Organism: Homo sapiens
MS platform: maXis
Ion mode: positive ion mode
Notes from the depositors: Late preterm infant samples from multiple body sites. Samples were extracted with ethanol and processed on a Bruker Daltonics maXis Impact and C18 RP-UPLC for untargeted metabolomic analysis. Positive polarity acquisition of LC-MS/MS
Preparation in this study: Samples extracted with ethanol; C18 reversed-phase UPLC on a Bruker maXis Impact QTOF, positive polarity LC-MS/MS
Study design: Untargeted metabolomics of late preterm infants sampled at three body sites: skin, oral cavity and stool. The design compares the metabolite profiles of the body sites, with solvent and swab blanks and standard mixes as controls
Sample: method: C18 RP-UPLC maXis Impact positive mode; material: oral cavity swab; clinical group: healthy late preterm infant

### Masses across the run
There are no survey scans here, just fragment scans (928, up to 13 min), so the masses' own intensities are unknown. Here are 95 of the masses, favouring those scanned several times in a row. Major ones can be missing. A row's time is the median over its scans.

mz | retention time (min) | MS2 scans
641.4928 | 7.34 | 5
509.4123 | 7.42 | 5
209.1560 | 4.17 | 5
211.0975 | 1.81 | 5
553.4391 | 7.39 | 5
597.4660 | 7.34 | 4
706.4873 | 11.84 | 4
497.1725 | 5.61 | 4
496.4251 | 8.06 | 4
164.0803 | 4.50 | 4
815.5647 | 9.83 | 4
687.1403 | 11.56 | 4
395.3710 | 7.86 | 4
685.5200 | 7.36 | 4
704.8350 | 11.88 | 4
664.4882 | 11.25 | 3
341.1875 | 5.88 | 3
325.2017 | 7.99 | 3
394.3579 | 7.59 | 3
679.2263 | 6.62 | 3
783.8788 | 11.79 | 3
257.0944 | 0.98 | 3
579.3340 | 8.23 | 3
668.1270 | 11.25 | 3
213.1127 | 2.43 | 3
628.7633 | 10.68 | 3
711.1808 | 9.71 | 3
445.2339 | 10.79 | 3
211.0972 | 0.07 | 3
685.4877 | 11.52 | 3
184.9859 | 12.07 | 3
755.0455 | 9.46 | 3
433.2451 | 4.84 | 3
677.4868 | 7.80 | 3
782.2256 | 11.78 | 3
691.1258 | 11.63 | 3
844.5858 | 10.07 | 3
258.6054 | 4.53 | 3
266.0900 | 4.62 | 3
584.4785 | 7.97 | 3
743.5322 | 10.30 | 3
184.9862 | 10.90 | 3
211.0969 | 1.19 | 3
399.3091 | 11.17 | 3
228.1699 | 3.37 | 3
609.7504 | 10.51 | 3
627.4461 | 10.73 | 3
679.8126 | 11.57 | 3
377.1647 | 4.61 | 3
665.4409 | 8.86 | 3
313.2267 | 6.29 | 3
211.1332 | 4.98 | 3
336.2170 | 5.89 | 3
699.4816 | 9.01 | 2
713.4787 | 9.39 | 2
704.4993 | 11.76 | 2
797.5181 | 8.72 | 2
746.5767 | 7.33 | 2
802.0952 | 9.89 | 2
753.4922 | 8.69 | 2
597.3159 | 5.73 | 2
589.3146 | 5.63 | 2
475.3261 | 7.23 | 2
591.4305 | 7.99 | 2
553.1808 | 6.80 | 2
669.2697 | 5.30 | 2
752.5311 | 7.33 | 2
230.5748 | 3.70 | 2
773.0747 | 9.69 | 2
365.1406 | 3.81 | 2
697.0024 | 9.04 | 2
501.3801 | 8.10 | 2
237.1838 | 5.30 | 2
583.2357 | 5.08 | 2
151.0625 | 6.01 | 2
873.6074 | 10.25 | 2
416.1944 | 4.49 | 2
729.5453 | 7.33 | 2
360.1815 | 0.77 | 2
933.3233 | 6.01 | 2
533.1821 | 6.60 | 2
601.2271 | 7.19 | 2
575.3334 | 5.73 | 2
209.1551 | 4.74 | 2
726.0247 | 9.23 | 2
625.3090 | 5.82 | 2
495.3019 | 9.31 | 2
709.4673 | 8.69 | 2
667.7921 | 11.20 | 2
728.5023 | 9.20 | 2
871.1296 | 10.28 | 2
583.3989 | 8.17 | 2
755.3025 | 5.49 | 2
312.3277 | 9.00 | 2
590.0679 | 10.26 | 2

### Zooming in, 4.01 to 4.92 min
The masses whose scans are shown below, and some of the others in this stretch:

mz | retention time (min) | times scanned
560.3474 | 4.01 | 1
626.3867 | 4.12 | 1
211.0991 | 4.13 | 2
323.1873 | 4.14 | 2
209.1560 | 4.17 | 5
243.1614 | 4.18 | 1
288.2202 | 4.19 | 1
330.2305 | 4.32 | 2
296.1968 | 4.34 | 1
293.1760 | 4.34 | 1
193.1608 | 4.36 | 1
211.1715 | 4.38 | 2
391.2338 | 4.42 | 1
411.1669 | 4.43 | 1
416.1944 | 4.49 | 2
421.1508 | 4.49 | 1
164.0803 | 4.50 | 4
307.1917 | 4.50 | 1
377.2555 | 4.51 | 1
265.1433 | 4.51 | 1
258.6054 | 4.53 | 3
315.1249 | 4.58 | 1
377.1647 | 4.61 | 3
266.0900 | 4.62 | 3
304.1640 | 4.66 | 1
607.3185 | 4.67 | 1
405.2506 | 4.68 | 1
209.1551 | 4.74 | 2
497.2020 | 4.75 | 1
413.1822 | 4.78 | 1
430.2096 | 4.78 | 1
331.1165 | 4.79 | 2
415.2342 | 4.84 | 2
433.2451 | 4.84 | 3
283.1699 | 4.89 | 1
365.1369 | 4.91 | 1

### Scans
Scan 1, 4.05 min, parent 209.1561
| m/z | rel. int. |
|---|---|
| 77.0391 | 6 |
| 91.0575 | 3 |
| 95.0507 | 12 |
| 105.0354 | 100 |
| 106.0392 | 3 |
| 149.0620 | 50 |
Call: Composition C13H21O2+; not identified further. Estimated probability 0.99.
Peaks: 105.0354: C7H5O+ | 95.0507: C6H7O+ | 77.0391: C6H5+

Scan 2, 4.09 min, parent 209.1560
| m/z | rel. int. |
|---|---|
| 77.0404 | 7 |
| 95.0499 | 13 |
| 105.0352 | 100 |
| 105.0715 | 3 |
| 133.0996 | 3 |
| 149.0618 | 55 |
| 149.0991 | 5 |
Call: Composition C13H21O2+; not identified further. Estimated probability 0.99.
Peaks: 105.0352: C7H5O+ | 95.0499: C6H7O+ | 77.0404: C6H5+

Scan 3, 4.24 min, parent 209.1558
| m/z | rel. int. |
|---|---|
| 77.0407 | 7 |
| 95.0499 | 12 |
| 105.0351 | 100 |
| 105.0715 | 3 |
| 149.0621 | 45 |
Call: Composition C13H21O2+; not identified further. Estimated probability 0.99.
Peaks: 105.0351: C7H5O+ | 95.0499: C6H7O+ | 77.0407: C6H5+

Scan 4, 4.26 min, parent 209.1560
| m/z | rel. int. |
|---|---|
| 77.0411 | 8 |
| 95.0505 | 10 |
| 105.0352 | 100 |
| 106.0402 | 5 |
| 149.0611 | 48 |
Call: Composition C13H21O2+; not identified further. Estimated probability 0.99.
Peaks: 105.0352: C7H5O+ | 95.0505: C6H7O+

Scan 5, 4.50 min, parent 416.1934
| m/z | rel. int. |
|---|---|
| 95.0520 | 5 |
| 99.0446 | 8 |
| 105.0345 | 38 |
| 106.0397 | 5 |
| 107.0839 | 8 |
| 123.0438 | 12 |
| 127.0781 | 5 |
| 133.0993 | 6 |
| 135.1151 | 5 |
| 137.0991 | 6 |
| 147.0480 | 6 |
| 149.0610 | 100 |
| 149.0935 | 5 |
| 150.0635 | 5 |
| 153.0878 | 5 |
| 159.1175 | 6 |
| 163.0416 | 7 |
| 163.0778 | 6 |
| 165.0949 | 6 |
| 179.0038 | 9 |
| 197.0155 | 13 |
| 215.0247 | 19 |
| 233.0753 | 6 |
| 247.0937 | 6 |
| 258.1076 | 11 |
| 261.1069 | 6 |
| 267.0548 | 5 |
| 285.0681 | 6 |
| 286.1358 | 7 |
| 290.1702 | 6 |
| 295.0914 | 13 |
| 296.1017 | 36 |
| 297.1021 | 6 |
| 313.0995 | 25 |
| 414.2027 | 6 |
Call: Best ion formula, uncertain: C19H30NO9+. Estimated probability 0.73.
Peaks: 296.1017: C10H18NO9+ | 163.0778: C10H11O2+ | 163.0416: C9H7O3+ | 159.1175: C12H15+ | 149.0610: C9H9O2+ | 123.0438: C7H7O2+ | 105.0345: C7H5O+ | 99.0446: C5H7O2+

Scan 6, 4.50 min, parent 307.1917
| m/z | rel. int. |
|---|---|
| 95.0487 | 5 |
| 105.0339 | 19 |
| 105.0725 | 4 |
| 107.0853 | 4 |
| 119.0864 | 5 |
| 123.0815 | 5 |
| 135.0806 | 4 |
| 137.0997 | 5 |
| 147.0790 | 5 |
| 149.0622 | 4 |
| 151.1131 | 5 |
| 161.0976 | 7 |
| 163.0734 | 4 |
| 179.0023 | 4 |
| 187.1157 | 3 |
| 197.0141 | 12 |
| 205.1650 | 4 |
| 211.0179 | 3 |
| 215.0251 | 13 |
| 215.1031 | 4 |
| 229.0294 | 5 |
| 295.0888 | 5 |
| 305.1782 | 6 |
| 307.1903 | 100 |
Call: Best ion formula, uncertain: C18H27O4+. This scan alone may not settle the call.

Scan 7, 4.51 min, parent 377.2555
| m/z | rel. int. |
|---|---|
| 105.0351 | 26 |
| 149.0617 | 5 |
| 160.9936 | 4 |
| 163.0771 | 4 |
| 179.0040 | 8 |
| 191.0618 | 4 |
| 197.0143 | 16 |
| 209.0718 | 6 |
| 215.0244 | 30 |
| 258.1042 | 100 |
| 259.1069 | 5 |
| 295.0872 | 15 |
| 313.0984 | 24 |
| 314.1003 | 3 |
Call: Best ion formula, uncertain: C19H37O7+. This scan alone may not settle the call. Much of the strong signal is not assigned to this ion.

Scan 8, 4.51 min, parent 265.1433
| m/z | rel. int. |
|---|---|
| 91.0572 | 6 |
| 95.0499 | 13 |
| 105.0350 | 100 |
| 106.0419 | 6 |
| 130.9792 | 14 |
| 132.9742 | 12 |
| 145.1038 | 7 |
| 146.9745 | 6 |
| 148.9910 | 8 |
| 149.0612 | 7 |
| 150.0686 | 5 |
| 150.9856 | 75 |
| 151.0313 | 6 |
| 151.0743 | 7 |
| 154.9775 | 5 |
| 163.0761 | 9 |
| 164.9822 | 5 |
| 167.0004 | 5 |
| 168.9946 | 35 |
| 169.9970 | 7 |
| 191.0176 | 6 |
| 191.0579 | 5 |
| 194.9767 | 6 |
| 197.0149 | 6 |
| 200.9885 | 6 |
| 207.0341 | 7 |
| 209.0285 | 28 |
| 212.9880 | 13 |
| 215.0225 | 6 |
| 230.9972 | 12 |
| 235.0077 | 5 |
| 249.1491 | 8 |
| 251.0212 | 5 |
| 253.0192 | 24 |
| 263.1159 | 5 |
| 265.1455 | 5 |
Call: Best ion formula, uncertain: C15H21O4+. Much of the strong signal is not assigned to this ion.

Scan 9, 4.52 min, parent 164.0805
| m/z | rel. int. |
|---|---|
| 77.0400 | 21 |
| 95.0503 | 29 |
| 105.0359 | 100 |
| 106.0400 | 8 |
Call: Composition C10H11O2+; not identified further. The selected precursor is its M+1 isotope peak. Estimated probability 0.92.

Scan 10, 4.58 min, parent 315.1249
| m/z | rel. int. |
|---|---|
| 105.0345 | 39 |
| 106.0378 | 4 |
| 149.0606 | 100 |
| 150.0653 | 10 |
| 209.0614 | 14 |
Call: Likely Diethylene glycol dibenzoate, O=C(OCCOCCOC(=O)c1ccccc1)c1ccccc1 or a close isomer (C18H18O5, [M+H]+). Estimated probability 0.89.
Peaks: 209.0614: C14H9O2+ | 149.0606: C9H9O2+ | 105.0345: C7H5O+
Possible structures for C18H18O5 [M+H]+ (probability): Diethylene glycol dibenzoate, O=C(OCCOCCOC(=O)c1ccccc1)c1ccccc1 48% | other 52%

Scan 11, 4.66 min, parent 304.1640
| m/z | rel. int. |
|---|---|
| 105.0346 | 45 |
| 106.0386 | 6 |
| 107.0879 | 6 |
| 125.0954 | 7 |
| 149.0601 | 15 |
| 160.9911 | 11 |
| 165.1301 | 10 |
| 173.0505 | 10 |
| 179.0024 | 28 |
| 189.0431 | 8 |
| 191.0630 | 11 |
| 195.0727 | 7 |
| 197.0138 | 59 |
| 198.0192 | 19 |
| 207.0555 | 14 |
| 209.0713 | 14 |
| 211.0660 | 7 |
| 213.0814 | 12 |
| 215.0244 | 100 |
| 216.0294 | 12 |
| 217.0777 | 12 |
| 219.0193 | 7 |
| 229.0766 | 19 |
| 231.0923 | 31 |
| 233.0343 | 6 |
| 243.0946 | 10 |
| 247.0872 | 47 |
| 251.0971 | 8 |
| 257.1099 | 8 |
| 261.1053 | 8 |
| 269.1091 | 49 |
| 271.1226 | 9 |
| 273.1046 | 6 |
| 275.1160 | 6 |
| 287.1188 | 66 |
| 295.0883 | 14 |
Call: Fragments with one fitting formula: 165.1301 C11H17O+, 107.0879 C8H11+.

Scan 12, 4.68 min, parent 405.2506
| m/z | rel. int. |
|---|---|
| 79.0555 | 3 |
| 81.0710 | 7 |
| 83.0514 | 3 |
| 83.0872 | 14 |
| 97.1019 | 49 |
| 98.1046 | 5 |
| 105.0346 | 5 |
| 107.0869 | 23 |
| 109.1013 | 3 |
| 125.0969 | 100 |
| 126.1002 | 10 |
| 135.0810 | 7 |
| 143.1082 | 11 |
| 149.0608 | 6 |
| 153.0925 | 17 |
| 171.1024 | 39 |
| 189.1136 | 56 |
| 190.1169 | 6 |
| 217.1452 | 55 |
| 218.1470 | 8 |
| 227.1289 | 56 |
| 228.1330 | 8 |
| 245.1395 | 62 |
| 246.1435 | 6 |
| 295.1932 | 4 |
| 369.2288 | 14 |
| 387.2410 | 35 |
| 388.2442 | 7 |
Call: Best ion formula, uncertain: C20H37O8+.
Peaks: 387.2410: C20H35O7+ (H2O lost) | 369.2288: C20H33O6+ (2 H2O lost) | 245.1395: C12H21O5+ | 227.1289: C12H19O4+ | 217.1452: C11H21O4+ | 189.1136: C9H17O4+ | 171.1024: C9H15O3+ | 153.0925: C9H13O2+ | 149.0608: C9H9O2+ | 143.1082: C8H15O2+ | 135.0810: C9H11O+ | 125.0969: C8H13O+ | 107.0869: C8H11+ | 105.0346: C7H5O+ | 97.1019: C7H13+ | 83.0872: C6H11+ | 81.0710: C6H9+

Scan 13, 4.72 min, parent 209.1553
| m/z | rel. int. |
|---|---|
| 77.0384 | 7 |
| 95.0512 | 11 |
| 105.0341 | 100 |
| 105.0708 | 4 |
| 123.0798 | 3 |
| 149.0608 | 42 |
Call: Composition C13H21O2+; not identified further. Estimated probability 1.00.
Peaks: 105.0341: C7H5O+ | 95.0512: C6H7O+ | 77.0384: C6H5+

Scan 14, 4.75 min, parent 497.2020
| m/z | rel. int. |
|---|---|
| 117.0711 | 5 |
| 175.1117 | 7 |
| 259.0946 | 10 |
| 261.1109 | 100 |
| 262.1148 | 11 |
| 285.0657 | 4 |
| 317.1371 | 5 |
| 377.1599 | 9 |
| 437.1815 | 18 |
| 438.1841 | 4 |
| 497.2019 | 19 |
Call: Likely formula C22H34O11 ([M+Na]+, ion C22H34NaO11+). This scan alone may not settle the call. Estimated probability 0.88.
Peaks: 497.2019: precursor | 437.1815: C20H30NaO9+ (C2H4O2 lost) | 317.1371: C16H22NaO5+ | 259.0946: C13H16NaO4+ | 117.0711: C9H9+

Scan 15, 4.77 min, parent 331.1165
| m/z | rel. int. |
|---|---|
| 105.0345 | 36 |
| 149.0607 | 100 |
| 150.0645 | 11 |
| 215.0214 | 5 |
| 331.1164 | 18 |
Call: Likely formula C18H18O6 ([M+H]+, ion C18H19O6+). Estimated probability 0.93. Likely class: Benzene and substituted derivatives.
Peaks: 331.1164: precursor | 149.0607: C9H9O2+ | 105.0345: C7H5O+
Possible structures for C18H18O6 [M+H]+ (probability): O=C(OCCOOCCOC(=O)c1ccccc1)c1ccccc1 (in silico) 11% | O=C(OCCOCCOC(=O)c1ccccc1O)c1ccccc1 (in silico) 4% | other 85%

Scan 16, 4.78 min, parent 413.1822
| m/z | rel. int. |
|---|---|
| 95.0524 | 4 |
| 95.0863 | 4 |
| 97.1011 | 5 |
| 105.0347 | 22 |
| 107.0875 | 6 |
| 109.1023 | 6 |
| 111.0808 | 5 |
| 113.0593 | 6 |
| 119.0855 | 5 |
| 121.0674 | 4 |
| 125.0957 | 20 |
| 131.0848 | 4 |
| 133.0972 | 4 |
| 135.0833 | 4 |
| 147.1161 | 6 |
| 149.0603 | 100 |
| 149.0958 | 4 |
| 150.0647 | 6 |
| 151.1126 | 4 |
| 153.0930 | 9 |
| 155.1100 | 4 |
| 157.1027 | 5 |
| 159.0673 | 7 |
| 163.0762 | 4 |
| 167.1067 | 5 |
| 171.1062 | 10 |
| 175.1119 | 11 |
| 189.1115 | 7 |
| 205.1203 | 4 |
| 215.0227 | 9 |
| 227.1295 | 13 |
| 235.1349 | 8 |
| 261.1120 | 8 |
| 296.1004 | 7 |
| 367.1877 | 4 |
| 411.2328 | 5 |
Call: Likely formula C20H28O9 ([M+H]+, ion C20H29O9+). This scan alone may not settle the call. Estimated probability 0.75.
Peaks: 261.1120: C15H17O4+ | 235.1349: C14H19O3+ | 227.1295: C12H19O4+ | 189.1115: C9H17O4+ | 175.1119: C12H15O+ | 167.1067: C10H15O2+ | 163.0762: C10H11O2+ | 159.0673: C7H11O4+ | 157.1027: C12H13+ | 153.0930: C9H13O2+ | 151.1126: C10H15O+ | 149.0603: C9H9O2+ | 147.1161: C11H15+ | 131.0848: C10H11+ | 125.0957: C8H13O+ | 119.0855: C9H11+ | 113.0593: C6H9O2+ | 111.0808: C7H11O+ | 109.1023: C8H13+ | 107.0875: C8H11+ | 105.0347: C7H5O+ | 97.1011: C7H13+

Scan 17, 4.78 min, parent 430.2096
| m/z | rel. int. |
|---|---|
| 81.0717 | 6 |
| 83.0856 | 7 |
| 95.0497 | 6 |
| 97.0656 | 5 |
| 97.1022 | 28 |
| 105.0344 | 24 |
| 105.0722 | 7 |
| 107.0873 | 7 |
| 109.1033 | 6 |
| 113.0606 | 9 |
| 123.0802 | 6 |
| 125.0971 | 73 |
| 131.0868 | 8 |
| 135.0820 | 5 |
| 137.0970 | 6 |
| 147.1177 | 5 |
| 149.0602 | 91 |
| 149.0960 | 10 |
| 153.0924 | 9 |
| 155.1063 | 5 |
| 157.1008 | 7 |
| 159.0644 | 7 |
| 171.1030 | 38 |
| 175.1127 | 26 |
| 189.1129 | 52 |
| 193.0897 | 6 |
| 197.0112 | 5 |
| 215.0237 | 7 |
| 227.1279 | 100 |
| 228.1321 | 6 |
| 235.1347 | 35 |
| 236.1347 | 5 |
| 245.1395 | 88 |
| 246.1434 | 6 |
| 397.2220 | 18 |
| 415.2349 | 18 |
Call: Elutes with scan 16, and the two masses fit one molecule, C20H28O9, as [M+H]+ there and [M+NH4]+ here. That would make the ion C20H32NO9+.
Peaks: 245.1395: C12H21O5+ | 235.1347: C14H19O3+ | 227.1279: C12H19O4+ | 197.0112: C8H5O6+ | 189.1129: C9H17O4+ | 175.1127: C12H15O+ | 171.1030: C9H15O3+ | 159.0644: C7H11O4+ | 157.1008: C12H13+ | 155.1063: C9H15O2+ | 153.0924: C9H13O2+ | 149.0960: C10H13O+ | 149.0602: C9H9O2+ | 147.1177: C11H15+ | 137.0970: C9H13O+ | 135.0820: C9H11O+ | 131.0868: C10H11+ | 125.0971: C8H13O+ | 123.0802: C8H11O+ | 113.0606: C6H9O2+ | 109.1033: C8H13+ | 107.0873: C8H11+ | 105.0722: C8H9+ | 105.0344: C7H5O+ | 97.1022: C7H13+ | 97.0656: C6H9O+ | 95.0497: C6H7O+ | 83.0856: C6H11+ | 81.0717: C6H9+

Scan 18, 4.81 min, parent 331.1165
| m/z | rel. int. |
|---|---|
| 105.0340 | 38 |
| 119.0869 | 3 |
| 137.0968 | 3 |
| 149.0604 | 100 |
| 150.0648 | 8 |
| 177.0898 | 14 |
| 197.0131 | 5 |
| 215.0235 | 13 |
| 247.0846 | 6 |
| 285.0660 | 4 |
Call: Likely formula C16H20O6 ([M+Na]+, ion C16H20NaO6+). Estimated probability 0.80.
Peaks: 177.0898: C9H14NaO2+ | 149.0604: C9H9O2+ | 105.0340: C7H5O+
Possible structures for C16H20O6 [M+Na]+ (probability): 2-[2-(2-prop-2-enoyloxyethoxy)ethoxy]ethyl benzoate, C=CC(=O)OCCOCCOCCOC(=O)c1ccccc1 9% | CCOC(=O)CC1(C2(c3ccccc3)OCCO2)OCCO1 8% | other 83%

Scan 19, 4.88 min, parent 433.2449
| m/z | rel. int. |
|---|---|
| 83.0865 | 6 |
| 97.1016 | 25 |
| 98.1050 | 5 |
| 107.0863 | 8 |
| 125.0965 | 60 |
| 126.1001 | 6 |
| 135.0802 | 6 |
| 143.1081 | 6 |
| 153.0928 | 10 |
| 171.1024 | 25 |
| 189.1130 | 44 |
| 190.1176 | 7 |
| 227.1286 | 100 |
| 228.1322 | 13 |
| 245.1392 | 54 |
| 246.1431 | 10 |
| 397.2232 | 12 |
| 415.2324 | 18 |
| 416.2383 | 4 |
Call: Probably not a sample metabolite as such: magnesium adduct ion, MgC18H39N3O5S+. Estimated probability 0.54.

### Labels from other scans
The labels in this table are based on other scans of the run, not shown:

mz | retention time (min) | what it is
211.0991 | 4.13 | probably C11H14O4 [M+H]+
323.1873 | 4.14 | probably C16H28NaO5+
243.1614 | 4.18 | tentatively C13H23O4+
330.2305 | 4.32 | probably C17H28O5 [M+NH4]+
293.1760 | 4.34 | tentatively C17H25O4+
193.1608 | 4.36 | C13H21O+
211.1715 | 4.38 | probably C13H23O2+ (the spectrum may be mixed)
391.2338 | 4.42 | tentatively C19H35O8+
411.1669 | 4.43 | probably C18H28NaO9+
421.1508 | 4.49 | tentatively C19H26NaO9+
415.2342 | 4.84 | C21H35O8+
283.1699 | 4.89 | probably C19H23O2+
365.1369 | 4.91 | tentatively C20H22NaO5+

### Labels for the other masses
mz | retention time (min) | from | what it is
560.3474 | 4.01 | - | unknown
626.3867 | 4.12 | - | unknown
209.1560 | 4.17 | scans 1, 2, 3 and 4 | C13H21O2+
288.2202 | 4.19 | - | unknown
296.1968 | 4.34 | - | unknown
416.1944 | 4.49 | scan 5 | tentatively C19H30NO9+
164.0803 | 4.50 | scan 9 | perhaps an isotope peak of C10H11O2+
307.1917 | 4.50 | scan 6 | tentatively C18H27O4+
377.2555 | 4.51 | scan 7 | tentatively C19H37O7+ (the spectrum may be mixed)
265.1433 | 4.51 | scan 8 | tentatively C15H21O4+ (the spectrum may be mixed)
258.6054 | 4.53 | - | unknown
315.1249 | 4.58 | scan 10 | likely Diethylene glycol dibenzoate or an isomer, C18H18O5 [M+H]+, usually a lab contaminant
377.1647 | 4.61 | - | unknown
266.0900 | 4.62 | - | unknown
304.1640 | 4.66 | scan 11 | unknown
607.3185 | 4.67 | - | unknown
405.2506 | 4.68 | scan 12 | tentatively C20H37O8+
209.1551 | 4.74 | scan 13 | C13H21O2+
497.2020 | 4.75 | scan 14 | probably C22H34O11 [M+Na]+
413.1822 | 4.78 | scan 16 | probably C20H28O9 [M+H]+
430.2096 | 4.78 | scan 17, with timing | probably [M+NH4]+ of the molecule that gives 413.1822 (C20H28O9)
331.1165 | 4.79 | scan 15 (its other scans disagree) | probably C18H18O6 [M+H]+
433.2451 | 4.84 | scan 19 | probably a magnesium adduct ion

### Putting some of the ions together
- At 4.78 min, 2 masses probably come from one molecule, C20H28O9: 413.1822 [M+H]+ and 430.2096 [M+NH4]+.